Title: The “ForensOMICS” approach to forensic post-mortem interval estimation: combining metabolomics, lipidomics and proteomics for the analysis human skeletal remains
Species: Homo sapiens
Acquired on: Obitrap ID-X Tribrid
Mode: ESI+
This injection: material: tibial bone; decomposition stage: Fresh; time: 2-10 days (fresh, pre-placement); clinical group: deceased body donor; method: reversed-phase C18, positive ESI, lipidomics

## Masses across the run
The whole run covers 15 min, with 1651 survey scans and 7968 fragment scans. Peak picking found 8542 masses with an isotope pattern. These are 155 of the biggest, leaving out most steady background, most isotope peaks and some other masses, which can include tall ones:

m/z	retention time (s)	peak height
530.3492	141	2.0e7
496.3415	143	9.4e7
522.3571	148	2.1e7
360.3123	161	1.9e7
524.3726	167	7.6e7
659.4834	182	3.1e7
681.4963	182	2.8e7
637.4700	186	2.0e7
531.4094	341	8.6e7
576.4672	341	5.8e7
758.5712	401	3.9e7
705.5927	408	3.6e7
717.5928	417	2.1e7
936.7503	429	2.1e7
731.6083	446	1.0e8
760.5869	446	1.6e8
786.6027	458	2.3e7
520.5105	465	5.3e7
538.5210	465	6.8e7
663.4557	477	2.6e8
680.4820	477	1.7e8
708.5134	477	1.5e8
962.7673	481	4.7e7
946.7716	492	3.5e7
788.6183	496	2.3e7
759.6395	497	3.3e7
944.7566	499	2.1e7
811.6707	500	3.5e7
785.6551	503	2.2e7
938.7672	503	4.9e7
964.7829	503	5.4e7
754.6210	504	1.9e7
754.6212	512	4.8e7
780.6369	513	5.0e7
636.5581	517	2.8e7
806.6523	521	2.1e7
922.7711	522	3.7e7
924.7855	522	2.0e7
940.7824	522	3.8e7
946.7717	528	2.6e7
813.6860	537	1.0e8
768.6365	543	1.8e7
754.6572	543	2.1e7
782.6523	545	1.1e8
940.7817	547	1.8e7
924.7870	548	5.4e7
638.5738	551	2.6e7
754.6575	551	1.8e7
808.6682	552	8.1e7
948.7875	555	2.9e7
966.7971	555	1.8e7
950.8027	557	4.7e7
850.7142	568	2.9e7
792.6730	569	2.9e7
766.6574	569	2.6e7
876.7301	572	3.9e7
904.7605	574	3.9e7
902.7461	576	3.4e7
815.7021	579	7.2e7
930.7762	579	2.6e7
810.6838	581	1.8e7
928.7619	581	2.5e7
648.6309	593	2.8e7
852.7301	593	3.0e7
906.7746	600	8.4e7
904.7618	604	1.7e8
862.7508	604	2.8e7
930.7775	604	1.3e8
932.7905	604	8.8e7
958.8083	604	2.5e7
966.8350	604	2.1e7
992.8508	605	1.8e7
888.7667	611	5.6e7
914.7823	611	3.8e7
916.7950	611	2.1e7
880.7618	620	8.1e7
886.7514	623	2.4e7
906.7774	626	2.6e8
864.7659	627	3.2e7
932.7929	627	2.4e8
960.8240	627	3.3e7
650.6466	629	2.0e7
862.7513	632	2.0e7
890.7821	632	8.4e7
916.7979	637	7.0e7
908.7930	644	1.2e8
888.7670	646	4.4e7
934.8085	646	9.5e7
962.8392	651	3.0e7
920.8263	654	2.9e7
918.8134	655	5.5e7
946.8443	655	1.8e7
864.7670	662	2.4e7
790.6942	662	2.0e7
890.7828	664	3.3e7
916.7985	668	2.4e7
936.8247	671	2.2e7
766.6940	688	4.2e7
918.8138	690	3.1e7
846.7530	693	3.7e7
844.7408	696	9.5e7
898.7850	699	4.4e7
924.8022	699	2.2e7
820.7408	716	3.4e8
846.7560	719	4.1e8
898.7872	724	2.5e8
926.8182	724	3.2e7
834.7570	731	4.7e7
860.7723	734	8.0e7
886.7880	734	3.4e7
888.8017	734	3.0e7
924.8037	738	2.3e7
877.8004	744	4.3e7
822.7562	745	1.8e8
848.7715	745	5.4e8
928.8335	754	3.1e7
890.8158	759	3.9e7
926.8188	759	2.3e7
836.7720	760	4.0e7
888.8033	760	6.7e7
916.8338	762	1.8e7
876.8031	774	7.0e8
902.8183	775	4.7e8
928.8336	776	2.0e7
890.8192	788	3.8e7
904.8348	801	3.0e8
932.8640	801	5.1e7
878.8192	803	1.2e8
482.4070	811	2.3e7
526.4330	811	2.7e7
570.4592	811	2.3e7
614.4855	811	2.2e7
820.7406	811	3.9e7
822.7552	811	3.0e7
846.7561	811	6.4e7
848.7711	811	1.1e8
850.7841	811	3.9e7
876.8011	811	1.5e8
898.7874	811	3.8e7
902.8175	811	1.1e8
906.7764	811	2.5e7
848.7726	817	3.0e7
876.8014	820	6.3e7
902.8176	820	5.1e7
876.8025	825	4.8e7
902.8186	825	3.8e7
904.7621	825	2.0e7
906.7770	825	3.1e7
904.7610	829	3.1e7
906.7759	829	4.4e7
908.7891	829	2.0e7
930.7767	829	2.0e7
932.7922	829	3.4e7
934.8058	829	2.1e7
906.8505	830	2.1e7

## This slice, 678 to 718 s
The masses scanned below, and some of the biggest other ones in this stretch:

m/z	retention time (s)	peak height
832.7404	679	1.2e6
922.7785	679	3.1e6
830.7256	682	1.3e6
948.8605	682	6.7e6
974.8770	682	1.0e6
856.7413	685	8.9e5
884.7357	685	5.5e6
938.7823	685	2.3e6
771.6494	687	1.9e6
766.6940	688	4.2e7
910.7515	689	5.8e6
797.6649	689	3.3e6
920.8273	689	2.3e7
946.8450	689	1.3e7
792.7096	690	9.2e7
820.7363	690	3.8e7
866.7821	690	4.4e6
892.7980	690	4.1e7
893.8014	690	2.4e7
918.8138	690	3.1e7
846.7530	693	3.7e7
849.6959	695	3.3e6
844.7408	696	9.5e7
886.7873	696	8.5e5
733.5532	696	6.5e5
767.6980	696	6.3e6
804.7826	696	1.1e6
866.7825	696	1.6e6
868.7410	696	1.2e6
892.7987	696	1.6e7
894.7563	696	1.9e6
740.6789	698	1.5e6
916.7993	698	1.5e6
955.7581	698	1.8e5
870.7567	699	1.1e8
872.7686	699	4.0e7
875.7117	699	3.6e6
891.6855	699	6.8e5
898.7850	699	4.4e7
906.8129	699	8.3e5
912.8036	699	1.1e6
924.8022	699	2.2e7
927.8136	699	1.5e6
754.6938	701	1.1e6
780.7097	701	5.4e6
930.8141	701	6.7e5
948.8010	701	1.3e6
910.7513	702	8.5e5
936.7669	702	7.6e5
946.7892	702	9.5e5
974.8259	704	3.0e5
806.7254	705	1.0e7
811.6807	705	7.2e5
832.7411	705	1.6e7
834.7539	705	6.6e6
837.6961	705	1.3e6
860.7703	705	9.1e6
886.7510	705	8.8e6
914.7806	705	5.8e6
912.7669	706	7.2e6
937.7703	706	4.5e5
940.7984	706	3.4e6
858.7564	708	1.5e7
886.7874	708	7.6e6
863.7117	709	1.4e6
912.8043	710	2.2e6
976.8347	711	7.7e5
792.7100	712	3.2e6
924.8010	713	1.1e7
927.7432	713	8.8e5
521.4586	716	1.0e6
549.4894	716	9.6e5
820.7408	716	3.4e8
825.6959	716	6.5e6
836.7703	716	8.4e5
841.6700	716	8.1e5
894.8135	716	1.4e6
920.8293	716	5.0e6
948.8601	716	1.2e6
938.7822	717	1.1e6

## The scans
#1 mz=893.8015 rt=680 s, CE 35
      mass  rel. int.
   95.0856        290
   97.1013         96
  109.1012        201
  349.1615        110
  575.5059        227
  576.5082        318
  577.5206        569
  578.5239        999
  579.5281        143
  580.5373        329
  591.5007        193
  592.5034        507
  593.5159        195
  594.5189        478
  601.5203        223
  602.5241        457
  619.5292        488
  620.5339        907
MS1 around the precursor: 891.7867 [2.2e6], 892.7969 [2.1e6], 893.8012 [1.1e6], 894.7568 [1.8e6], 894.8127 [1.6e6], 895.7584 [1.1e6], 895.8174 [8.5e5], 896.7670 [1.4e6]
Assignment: Ion formula C55H106NO7+; adduct and structure open. What was isolated is the M+1 isotope of that ion.

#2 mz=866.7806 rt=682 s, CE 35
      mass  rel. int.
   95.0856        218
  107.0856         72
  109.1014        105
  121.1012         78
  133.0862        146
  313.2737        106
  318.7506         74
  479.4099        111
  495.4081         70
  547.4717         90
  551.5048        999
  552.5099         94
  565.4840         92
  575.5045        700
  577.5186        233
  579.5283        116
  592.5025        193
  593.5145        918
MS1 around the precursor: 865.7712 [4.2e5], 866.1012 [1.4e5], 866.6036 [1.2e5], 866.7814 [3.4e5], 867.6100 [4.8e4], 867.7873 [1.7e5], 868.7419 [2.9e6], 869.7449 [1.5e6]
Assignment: C53H104NO7+; most likely C53H100O7 as [M+NH4]+. No structure assigned. Likely class: Glycerolipids.
Fragment ions:
95.0856 C7H11+
107.0856 C8H11+
109.1014 C8H13+
313.2737 C19H37O3+
479.4099 C30H55O4+
551.5048 C35H67O4+
565.4840 C35H65O5+
577.5186 C37H69O4+
593.5145 C37H69O5+

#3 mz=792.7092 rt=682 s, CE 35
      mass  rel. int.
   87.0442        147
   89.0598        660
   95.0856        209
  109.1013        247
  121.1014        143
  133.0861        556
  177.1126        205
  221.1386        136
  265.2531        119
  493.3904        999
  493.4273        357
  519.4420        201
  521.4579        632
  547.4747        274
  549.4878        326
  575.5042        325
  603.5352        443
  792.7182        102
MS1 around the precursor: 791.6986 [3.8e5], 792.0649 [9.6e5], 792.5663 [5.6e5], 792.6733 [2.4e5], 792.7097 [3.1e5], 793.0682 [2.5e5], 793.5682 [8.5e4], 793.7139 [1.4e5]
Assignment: Tentative composition C49H94NO6+.
Fragment ions:
87.0442 C4H7O2+
95.0856 C7H11+
109.1013 C8H13+
265.2531 C18H33O+
493.3904 C30H53O5+
493.4273 C31H57O4+
519.4420 C33H59O4+
521.4579 C33H61O4+
547.4747 C35H63O4+
549.4878 C35H65O4+
575.5042 C37H67O4+
603.5352 C39H71O4+

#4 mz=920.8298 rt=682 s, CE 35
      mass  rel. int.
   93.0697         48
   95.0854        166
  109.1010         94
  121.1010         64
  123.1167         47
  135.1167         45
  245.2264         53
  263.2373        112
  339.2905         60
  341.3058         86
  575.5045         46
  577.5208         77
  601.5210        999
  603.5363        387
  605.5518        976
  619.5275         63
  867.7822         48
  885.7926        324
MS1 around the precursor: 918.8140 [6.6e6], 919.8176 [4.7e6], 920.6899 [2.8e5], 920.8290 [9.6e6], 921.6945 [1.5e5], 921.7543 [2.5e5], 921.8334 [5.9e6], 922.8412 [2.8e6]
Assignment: Ion formula C57H110NO7+; adduct and structure open. Likely class: Glycerolipids.
Fragment ions:
93.0697 C7H9+
95.0854 C7H11+
109.1010 C8H13+
123.1167 C9H15+
245.2264 C18H29+
263.2373 C18H31O+
339.2905 C21H39O3+
341.3058 C21H41O3+
575.5045 C37H67O4+
577.5208 C37H69O4+
603.5363 C39H71O4+
605.5518 C39H73O4+
619.5275 C39H71O5+
867.7822 C57H103O5+ (loss of 2 H2O + NH3)
885.7926 C57H105O6+ (loss of H2O + NH3)

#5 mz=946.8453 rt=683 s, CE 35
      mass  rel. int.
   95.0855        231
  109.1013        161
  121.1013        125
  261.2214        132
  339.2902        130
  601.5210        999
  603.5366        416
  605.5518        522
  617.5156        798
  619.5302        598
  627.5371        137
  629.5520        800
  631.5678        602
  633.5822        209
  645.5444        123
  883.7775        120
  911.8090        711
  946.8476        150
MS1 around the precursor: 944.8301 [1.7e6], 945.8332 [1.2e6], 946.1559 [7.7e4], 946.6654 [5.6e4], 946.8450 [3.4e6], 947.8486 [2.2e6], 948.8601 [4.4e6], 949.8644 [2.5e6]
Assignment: Tentative composition C59H112NO7+.
Fragment ions:
95.0855 C7H11+
109.1013 C8H13+
261.2214 C18H29O+
339.2902 C21H39O3+
601.5210 C39H69O4+
603.5366 C39H71O4+
605.5518 C39H73O4+
617.5156 C39H69O5+
619.5302 C39H71O5+
629.5520 C41H73O4+
631.5678 C41H75O4+
633.5822 C41H77O4+
645.5444 C41H73O5+
883.7775 C57H103O6+
911.8090 C59H107O6+ (loss of H2O + NH3)
946.8476 C59H112NO7+ (precursor)

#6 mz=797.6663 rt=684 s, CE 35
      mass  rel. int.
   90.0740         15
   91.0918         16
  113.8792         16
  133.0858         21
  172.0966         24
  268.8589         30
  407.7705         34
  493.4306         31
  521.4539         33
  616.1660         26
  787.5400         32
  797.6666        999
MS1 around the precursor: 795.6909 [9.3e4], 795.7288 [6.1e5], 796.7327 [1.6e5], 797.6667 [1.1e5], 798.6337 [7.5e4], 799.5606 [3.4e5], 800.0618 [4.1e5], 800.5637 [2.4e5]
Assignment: Tentative composition C49H90NaO6+. A better scan would help confirm this.

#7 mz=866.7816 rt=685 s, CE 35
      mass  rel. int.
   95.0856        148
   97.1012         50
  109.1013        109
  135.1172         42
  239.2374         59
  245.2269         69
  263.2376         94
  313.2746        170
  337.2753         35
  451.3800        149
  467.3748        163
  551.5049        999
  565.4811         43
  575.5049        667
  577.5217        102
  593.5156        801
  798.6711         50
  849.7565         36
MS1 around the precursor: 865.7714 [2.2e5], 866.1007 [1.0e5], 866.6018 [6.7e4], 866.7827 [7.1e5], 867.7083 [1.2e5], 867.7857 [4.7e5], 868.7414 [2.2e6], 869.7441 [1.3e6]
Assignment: Tentative composition C53H104NO7+.
Fragment ions:
95.0856 C7H11+
97.1012 C7H13+
109.1013 C8H13+
239.2374 C16H31O+
245.2269 C18H29+
263.2376 C18H31O+
313.2746 C19H37O3+
451.3800 C28H51O4+
467.3748 C28H51O5+
551.5049 C35H67O4+
565.4811 C35H65O5+
577.5217 C37H69O4+
593.5156 C37H69O5+

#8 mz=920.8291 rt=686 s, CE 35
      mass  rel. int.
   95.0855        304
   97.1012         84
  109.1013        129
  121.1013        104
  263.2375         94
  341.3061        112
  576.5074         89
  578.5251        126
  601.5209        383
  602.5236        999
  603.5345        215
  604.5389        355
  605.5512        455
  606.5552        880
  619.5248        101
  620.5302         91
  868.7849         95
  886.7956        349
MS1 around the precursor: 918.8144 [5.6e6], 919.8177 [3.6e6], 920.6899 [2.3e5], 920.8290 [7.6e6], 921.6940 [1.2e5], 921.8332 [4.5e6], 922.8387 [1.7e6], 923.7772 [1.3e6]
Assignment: Ion formula C57H110NO7+; adduct and structure open.

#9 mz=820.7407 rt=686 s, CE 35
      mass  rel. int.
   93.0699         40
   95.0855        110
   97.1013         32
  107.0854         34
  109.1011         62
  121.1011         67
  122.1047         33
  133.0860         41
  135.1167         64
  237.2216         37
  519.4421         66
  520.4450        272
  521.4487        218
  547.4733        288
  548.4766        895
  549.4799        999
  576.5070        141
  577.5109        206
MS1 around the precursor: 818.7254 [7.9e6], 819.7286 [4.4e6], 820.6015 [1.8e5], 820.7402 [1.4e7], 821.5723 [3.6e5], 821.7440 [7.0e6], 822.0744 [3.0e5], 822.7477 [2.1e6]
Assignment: Ion formula C51H98NO6+; adduct and structure open.

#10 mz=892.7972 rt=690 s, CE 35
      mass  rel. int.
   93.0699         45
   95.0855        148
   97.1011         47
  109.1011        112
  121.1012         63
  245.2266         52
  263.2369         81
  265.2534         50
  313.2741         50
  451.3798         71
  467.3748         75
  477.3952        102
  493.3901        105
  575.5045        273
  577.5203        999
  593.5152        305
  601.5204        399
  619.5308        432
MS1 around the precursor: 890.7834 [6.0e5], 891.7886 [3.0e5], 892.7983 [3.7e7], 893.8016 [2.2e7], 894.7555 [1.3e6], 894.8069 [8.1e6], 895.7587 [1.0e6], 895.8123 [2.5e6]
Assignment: Ion formula C55H106NO7+; adduct and structure open. Likely class: Glycerolipids.
Fragment ions:
93.0699 C7H9+
95.0855 C7H11+
97.1011 C7H13+
109.1011 C8H13+
245.2266 C18H29+
263.2369 C18H31O+
265.2534 C18H33O+
313.2741 C19H37O3+
451.3798 C28H51O4+
467.3748 C28H51O5+
477.3952 C30H53O4+
493.3901 C30H53O5+
575.5045 C37H67O4+
577.5203 C37H69O4+
593.5152 C37H69O5+
619.5308 C39H71O5+

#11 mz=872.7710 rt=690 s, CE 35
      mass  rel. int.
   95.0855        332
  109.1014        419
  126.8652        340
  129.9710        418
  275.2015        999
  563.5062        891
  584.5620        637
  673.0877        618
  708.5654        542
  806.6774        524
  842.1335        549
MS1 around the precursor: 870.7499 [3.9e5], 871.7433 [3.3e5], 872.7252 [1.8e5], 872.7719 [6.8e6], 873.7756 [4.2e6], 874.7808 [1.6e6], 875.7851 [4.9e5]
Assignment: Ion formula C55H102NO6+; adduct and structure open.
Fragment ions:
95.0855 C7H11+
109.1014 C8H13+
275.2015 C18H27O2+
563.5062 C36H67O4+
584.5620 C36H74NO4+

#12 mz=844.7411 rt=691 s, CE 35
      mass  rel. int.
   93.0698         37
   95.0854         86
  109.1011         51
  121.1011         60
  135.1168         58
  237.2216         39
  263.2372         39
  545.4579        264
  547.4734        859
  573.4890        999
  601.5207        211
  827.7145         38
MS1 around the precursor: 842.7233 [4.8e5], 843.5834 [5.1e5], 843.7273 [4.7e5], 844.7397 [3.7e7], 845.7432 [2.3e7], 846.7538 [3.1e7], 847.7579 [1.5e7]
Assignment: Level 3: TG 50:4 | C53H94O6 | [M+NH4]+. Only the total of carbons and double bonds is known.
Fragment ions:
95.0854 C7H11+
109.1011 C8H13+
545.4579 C35H61O4+
547.4734 C35H63O4+
573.4890 C37H65O4+
601.5207 C39H69O4+

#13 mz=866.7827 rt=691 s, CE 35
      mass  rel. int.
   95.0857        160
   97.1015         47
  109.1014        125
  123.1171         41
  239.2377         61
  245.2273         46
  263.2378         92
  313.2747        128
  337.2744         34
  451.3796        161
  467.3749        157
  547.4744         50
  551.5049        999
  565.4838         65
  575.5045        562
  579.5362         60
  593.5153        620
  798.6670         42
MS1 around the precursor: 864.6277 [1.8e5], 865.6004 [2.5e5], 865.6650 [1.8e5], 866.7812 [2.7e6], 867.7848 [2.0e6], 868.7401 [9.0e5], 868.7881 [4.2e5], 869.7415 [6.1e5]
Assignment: Tentative composition C53H104NO7+.
Fragment ions:
95.0857 C7H11+
97.1015 C7H13+
109.1014 C8H13+
123.1171 C9H15+
239.2377 C16H31O+
245.2273 C18H29+
263.2378 C18H31O+
313.2747 C19H37O3+
451.3796 C28H51O4+
467.3749 C28H51O5+
551.5049 C35H67O4+
565.4838 C35H65O5+
579.5362 C37H71O4+
593.5153 C37H69O5+

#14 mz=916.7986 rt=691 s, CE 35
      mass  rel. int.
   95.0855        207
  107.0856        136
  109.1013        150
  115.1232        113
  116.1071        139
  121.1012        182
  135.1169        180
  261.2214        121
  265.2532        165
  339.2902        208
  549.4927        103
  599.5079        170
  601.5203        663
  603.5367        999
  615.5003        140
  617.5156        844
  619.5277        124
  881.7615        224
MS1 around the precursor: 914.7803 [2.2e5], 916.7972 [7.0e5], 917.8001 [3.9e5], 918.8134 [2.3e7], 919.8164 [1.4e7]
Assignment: Ion formula C57H106NO7+; adduct and structure open. Likely class: Glycerolipids.
Fragment ions:
95.0855 C7H11+
107.0856 C8H11+
109.1013 C8H13+
261.2214 C18H29O+
265.2532 C18H33O+
339.2902 C21H39O3+
601.5203 C39H69O4+
603.5367 C39H71O4+
615.5003 C39H67O5+
617.5156 C39H69O5+
619.5277 C39H71O5+
881.7615 C57H101O6+ (loss of H2O + NH3)

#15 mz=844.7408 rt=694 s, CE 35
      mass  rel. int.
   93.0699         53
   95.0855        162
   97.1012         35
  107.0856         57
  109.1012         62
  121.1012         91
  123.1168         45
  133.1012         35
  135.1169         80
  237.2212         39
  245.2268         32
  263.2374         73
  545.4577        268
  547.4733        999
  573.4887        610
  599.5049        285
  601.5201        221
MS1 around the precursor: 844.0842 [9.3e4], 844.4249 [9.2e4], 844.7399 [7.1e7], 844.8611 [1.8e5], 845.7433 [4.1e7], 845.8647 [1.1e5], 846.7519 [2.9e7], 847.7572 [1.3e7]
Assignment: Lipid: TG 50:4 (C53H94O6, [M+NH4]+).
Fragment ions:
93.0699 C7H9+
95.0855 C7H11+
107.0856 C8H11+
109.1012 C8H13+
123.1168 C9H15+
263.2374 C18H31O+
545.4577 C35H61O4+
547.4733 C35H63O4+
573.4887 C37H65O4+
599.5049 C39H67O4+
601.5201 C39H69O4+

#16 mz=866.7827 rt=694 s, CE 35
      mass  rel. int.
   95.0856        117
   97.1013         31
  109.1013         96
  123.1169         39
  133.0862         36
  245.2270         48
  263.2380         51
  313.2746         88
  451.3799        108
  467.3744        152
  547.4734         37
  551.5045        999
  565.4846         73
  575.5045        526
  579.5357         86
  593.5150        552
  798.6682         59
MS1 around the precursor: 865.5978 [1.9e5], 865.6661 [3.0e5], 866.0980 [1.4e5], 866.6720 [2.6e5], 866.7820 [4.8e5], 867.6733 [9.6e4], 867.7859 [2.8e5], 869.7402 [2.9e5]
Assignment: Tentative composition C53H104NO7+.
Fragment ions:
95.0856 C7H11+
109.1013 C8H13+
245.2270 C18H29+
263.2380 C18H31O+
313.2746 C19H37O3+
451.3799 C28H51O4+
467.3744 C28H51O5+
551.5045 C35H67O4+
565.4846 C35H65O5+
579.5357 C37H71O4+
593.5150 C37H69O5+

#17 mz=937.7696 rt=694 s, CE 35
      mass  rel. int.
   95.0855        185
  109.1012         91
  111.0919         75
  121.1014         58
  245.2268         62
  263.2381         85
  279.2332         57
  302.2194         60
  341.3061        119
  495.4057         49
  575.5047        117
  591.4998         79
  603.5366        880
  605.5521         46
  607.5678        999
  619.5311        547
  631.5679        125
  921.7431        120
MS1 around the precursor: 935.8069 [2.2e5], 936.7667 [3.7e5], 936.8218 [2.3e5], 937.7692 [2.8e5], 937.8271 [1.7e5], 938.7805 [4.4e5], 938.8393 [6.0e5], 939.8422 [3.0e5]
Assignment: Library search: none. Formula: undetermined. By mass alone: 111.0919 C6H11N2+, 109.1012 C8H13+, 95.0855 C7H11+.

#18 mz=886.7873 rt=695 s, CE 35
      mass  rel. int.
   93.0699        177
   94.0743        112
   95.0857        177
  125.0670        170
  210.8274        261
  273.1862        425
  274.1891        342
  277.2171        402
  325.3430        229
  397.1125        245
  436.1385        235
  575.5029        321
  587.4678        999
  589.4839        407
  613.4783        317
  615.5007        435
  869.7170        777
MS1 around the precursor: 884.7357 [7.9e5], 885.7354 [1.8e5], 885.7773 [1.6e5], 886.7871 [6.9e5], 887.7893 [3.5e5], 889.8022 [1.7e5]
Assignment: Tentative composition C56H104NO6+.
Fragment ions:
93.0699 C7H9+
95.0857 C7H11+
273.1862 C18H25O2+
277.2171 C18H29O2+
575.5029 C37H67O4+
587.4678 C37H63O5+
589.4839 C37H65O5+
615.5007 C39H67O5+

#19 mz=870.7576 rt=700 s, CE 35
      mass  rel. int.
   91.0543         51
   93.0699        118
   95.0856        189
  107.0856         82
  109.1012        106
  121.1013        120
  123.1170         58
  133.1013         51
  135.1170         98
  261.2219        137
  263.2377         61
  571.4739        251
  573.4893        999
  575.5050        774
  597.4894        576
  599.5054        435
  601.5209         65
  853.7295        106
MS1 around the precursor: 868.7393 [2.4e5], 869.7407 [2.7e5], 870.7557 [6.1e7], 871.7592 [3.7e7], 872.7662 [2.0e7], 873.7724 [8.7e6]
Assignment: Lipid: TG 52:5 (C55H96O6, [M+NH4]+).
Fragment ions:
91.0543 C7H7+
93.0699 C7H9+
95.0856 C7H11+
107.0856 C8H11+
109.1012 C8H13+
123.1170 C9H15+
133.1013 C10H13+
261.2219 C18H29O+
263.2377 C18H31O+
571.4739 C37H63O4+
573.4893 C37H65O4+
575.5050 C37H67O4+
597.4894 C39H65O4+
599.5054 C39H67O4+
601.5209 C39H69O4+
853.7295 C55H97O6+ (loss of NH3)

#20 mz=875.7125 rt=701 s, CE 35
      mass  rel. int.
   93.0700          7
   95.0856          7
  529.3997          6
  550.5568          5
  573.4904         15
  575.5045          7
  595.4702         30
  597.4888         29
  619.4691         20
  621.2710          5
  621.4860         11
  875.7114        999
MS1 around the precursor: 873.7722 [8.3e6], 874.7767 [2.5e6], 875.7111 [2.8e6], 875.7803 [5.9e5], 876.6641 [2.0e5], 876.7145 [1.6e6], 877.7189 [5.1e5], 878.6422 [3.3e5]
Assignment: Appears at about the same time as scan 19, and together they fit one molecule, C55H96O6, as [M+NH4]+ there and [M+Na]+ here. That would make the ion C55H96NaO6+.
Fragment ions:
93.0700 C7H9+
95.0856 C7H11+
573.4904 C37H65O4+
575.5045 C37H67O4+
597.4888 C39H65O4+
619.4691 C39H64NaO4+
875.7114 C55H96NaO6+ (precursor)

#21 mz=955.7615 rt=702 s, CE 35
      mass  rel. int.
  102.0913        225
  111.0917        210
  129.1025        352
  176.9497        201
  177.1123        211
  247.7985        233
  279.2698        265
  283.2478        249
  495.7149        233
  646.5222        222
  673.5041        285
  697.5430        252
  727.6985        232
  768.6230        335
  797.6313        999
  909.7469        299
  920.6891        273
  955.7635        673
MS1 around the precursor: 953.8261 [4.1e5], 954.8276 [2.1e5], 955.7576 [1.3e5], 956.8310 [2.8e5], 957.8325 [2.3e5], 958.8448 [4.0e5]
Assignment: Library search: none. Formula: undetermined. By mass alone: 129.1025 C6H13N2O+, 111.0917 C6H11N2+, 102.0913 C5H12NO+.

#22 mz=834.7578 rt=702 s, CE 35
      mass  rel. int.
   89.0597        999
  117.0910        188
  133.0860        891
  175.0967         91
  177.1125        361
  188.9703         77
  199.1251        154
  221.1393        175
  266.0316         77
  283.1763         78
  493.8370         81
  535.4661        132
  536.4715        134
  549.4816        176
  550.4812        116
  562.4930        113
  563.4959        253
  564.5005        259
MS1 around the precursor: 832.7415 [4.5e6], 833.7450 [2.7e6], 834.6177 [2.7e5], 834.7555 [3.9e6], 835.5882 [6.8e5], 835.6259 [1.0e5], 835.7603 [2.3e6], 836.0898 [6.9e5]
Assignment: Tentative composition C52H100NO6+. A better scan would help confirm this.
Fragment ions:
117.0910 C6H13O2+
175.0967 C8H15O4+
550.4812 C34H64NO4+
564.5005 C35H66NO4+

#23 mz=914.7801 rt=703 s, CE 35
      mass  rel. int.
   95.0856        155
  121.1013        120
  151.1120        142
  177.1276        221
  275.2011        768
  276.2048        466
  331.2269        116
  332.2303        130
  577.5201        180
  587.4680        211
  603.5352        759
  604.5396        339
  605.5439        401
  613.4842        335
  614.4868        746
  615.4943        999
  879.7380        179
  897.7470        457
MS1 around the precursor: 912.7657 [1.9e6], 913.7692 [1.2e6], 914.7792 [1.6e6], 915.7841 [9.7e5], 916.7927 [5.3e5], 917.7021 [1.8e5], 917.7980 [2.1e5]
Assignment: Ion formula C57H104NO7+; adduct and structure open. A better scan would help confirm this.

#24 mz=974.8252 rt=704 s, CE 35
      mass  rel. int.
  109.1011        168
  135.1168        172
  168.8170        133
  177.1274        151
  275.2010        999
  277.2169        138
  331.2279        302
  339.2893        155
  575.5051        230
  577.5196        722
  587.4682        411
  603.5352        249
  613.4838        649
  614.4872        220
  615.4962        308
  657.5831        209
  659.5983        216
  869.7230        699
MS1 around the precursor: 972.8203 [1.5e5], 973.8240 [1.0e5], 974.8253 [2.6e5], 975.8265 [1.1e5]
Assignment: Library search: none. Formula: undetermined. By mass alone: 109.1011 C8H13+.

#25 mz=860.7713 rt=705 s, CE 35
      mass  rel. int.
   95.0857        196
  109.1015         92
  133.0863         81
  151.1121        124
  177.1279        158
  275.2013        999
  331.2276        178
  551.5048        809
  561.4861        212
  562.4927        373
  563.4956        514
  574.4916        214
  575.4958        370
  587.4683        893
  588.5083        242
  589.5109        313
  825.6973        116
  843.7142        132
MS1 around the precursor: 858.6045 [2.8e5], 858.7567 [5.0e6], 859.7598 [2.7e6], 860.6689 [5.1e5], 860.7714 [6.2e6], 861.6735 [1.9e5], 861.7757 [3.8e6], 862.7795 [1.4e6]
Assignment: C54H102NO6+; most likely C54H98O6 as [M+NH4]+. No structure assigned.

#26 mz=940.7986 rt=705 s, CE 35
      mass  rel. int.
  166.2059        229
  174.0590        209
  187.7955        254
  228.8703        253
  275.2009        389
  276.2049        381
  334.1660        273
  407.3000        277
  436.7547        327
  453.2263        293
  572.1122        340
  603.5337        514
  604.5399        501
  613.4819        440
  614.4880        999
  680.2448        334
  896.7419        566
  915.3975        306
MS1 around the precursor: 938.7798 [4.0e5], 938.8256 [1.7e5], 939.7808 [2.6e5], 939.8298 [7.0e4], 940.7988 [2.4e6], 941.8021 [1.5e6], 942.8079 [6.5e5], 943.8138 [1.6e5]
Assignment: Tentative composition C57H107NNaO7+. Another ion of the same compound would help confirm this.
Fragment ions:
275.2009 C18H27O2+
334.1660 C18H24NO5+
407.3000 C21H43O7+
613.4819 C37H66NaO5+
614.4880 C37H67NaO5+•
896.7419 C55H101NaO7+•

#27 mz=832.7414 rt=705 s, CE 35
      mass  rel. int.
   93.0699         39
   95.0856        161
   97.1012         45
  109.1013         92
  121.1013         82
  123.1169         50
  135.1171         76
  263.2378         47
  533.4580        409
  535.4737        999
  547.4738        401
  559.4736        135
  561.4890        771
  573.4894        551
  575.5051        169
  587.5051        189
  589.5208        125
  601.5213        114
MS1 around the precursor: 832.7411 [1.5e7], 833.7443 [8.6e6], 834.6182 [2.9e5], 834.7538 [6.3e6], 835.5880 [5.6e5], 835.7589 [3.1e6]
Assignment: [M+NH4]+ of TG 49:3, C52H94O6 (rule-based lipid annotation). Only the total of carbons and double bonds is known.
Fragment ions:
95.0856 C7H11+
97.1012 C7H13+
109.1013 C8H13+
123.1169 C9H15+
263.2378 C18H31O+
533.4580 C34H61O4+
535.4737 C34H63O4+
547.4738 C35H63O4+
559.4736 C36H63O4+
561.4890 C36H65O4+
573.4894 C37H65O4+
575.5051 C37H67O4+
587.5051 C38H67O4+
589.5208 C38H69O4+
601.5213 C39H69O4+

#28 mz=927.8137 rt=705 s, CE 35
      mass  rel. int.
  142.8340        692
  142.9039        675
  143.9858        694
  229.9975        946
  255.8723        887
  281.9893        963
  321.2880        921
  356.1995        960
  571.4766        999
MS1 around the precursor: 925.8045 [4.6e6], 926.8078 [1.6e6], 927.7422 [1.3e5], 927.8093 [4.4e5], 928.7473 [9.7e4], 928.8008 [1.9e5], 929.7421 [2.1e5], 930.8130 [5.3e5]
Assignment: Tentative composition C58H107N2O6+. Another ion of the same compound would help confirm this.

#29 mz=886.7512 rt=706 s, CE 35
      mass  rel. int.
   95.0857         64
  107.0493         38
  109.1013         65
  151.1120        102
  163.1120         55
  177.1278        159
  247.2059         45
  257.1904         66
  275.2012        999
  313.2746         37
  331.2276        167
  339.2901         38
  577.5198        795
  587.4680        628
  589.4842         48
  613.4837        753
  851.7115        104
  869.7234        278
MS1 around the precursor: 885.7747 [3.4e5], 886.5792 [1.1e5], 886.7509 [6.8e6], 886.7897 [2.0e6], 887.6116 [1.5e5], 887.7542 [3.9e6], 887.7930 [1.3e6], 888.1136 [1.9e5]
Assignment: Tentative composition C55H100NO7+.
Fragment ions:
95.0857 C7H11+
109.1013 C8H13+
151.1120 C10H15O+
163.1120 C11H15O+
177.1278 C12H17O+
247.2059 C17H27O+
257.1904 C18H25O+
275.2012 C18H27O2+
331.2276 C21H31O3+
577.5198 C37H69O4+
587.4680 C37H63O5+
589.4842 C37H65O5+
613.4837 C39H65O5+
851.7115 C55H95O6+ (loss of H2O + NH3)
869.7234 C55H97O7+ (loss of NH3)

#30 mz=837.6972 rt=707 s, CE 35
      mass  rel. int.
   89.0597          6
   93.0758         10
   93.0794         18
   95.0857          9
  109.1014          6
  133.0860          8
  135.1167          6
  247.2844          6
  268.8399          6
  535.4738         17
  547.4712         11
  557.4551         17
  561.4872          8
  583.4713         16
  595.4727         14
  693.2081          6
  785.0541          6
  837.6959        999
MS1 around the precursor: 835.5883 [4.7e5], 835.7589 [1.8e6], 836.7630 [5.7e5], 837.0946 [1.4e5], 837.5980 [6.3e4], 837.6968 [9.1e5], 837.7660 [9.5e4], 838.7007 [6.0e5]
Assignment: Elutes with scan 27, and together they fit one molecule, C52H94O6, as [M+NH4]+ there and [M+Na]+ here. The ion is then C52H94NaO6+.
Fragment ions:
95.0857 C7H11+
109.1014 C8H13+
535.4738 C34H63O4+
595.4727 C37H64NaO4+
837.6959 C52H94NaO6+ (precursor)

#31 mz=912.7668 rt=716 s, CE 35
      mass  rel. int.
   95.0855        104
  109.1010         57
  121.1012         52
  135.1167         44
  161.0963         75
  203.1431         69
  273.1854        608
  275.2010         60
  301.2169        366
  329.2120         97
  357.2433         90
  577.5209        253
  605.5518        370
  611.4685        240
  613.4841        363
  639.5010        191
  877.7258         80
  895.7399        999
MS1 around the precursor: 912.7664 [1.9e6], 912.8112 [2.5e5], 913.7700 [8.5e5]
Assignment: Tentative composition C57H102NO7+.
Fragment ions:
95.0855 C7H11+
109.1010 C8H13+
161.0963 C11H13O+
203.1431 C14H19O+
273.1854 C18H25O2+
275.2010 C18H27O2+
301.2169 C20H29O2+
329.2120 C21H29O3+
357.2433 C23H33O3+
577.5209 C37H69O4+
605.5518 C39H73O4+
611.4685 C39H63O5+
613.4841 C39H65O5+
639.5010 C41H67O5+
877.7258 C57H97O6+ (loss of H2O + NH3)
895.7399 C57H99O7+ (loss of NH3)

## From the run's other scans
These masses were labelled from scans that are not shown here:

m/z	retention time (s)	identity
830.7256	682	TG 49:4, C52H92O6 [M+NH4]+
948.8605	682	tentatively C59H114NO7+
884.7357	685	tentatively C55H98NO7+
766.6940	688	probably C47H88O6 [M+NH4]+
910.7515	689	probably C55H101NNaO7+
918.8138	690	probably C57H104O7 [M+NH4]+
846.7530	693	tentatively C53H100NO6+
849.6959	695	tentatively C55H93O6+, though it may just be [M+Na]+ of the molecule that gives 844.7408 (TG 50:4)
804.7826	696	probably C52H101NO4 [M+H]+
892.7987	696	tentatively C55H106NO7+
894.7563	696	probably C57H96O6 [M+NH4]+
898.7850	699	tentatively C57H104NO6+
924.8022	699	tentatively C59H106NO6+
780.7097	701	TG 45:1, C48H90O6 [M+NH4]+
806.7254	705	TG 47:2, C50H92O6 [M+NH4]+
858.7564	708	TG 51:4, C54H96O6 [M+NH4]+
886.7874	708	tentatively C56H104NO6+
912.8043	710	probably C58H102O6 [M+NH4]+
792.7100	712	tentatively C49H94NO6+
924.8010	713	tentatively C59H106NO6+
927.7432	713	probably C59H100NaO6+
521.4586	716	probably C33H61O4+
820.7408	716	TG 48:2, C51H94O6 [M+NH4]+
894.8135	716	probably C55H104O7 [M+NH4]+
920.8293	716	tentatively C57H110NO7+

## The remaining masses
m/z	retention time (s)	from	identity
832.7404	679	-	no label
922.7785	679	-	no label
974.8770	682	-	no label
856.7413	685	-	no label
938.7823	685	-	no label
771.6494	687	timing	probably [M+Na]+ of the molecule that gives 766.6940 (C47H88O6)
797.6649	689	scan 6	tentatively C49H90NaO6+
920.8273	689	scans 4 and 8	C57H110NO7+
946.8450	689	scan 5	tentatively C59H112NO7+
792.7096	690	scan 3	tentatively C49H94NO6+
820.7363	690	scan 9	probably C51H98NO6+
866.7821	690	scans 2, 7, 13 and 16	probably C53H100O7 [M+NH4]+
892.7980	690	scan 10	C55H106NO7+
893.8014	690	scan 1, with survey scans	probably an isotope peak of 892.7980
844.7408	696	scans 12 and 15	TG 50:4, C53H94O6 [M+NH4]+
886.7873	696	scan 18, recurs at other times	tentatively C56H104NO6+ (perhaps background, or a peak's tail)
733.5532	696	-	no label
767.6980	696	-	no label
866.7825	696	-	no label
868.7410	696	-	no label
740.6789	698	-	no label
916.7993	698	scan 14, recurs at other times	C57H106NO7+ (perhaps background, or a peak's tail)
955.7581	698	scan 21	no label
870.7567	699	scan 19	TG 52:5, C55H96O6 [M+NH4]+
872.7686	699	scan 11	C55H102NO6+
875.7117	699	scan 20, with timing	probably [M+Na]+ of the molecule that gives 870.7567 (TG 52:5)
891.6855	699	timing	probably [M+K]+ of the molecule that gives 870.7567 (TG 52:5)
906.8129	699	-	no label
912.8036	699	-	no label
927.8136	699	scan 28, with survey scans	probably an isotope peak of 924.8022, and not the ion that its scan alone suggests
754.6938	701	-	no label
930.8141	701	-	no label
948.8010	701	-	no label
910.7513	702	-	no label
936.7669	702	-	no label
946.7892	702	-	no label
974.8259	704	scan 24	no label
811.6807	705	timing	probably [M+Na]+ of the molecule that gives 806.7254 (TG 47:2)
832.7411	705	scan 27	TG 49:3, C52H94O6 [M+NH4]+
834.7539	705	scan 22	tentatively C52H100NO6+
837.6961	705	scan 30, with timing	probably [M+Na]+ of the molecule that gives 832.7411 (TG 49:3)
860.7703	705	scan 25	probably C54H98O6 [M+NH4]+
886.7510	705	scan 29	tentatively C55H100NO7+
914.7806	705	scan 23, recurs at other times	probably C57H104NO7+ (perhaps background, or a peak's tail)
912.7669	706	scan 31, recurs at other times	tentatively C57H102NO7+ (perhaps background, or a peak's tail)
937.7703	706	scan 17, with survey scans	probably an isotope peak of 936.7669
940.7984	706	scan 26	tentatively C57H107NNaO7+
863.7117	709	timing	probably [M+Na]+ of the molecule that gives 858.7564 (TG 51:4)
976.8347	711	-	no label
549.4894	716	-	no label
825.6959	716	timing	probably [M+Na]+ of the molecule that gives 820.7408 (TG 48:2)
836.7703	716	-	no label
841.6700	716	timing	probably [M+K]+ of the molecule that gives 820.7408 (TG 48:2)
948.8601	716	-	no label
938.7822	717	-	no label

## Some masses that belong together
- At 688 s, 2 masses probably come from one molecule, C47H88O6: 766.6940 [M+NH4]+ and 771.6494 [M+Na]+.
- At 699 s, 3 masses probably come from one molecule, TG 52:5 (C55H96O6): 870.7567 [M+NH4]+, 875.7117 [M+Na]+ and 891.6855 [M+K]+.
- At 705 s, 2 masses probably come from one molecule, TG 49:3 (C52H94O6): 832.7411 [M+NH4]+ and 837.6961 [M+Na]+.
- At 705 s, 2 masses probably come from one molecule, TG 47:2 (C50H92O6): 806.7254 [M+NH4]+ and 811.6807 [M+Na]+.
- At 708 s, 2 masses probably come from one molecule, TG 51:4 (C54H96O6): 858.7564 [M+NH4]+ and 863.7117 [M+Na]+.
- At 716 s, 3 masses probably come from one molecule, TG 48:2 (C51H94O6): 820.7408 [M+NH4]+, 825.6959 [M+Na]+ and 841.6700 [M+K]+.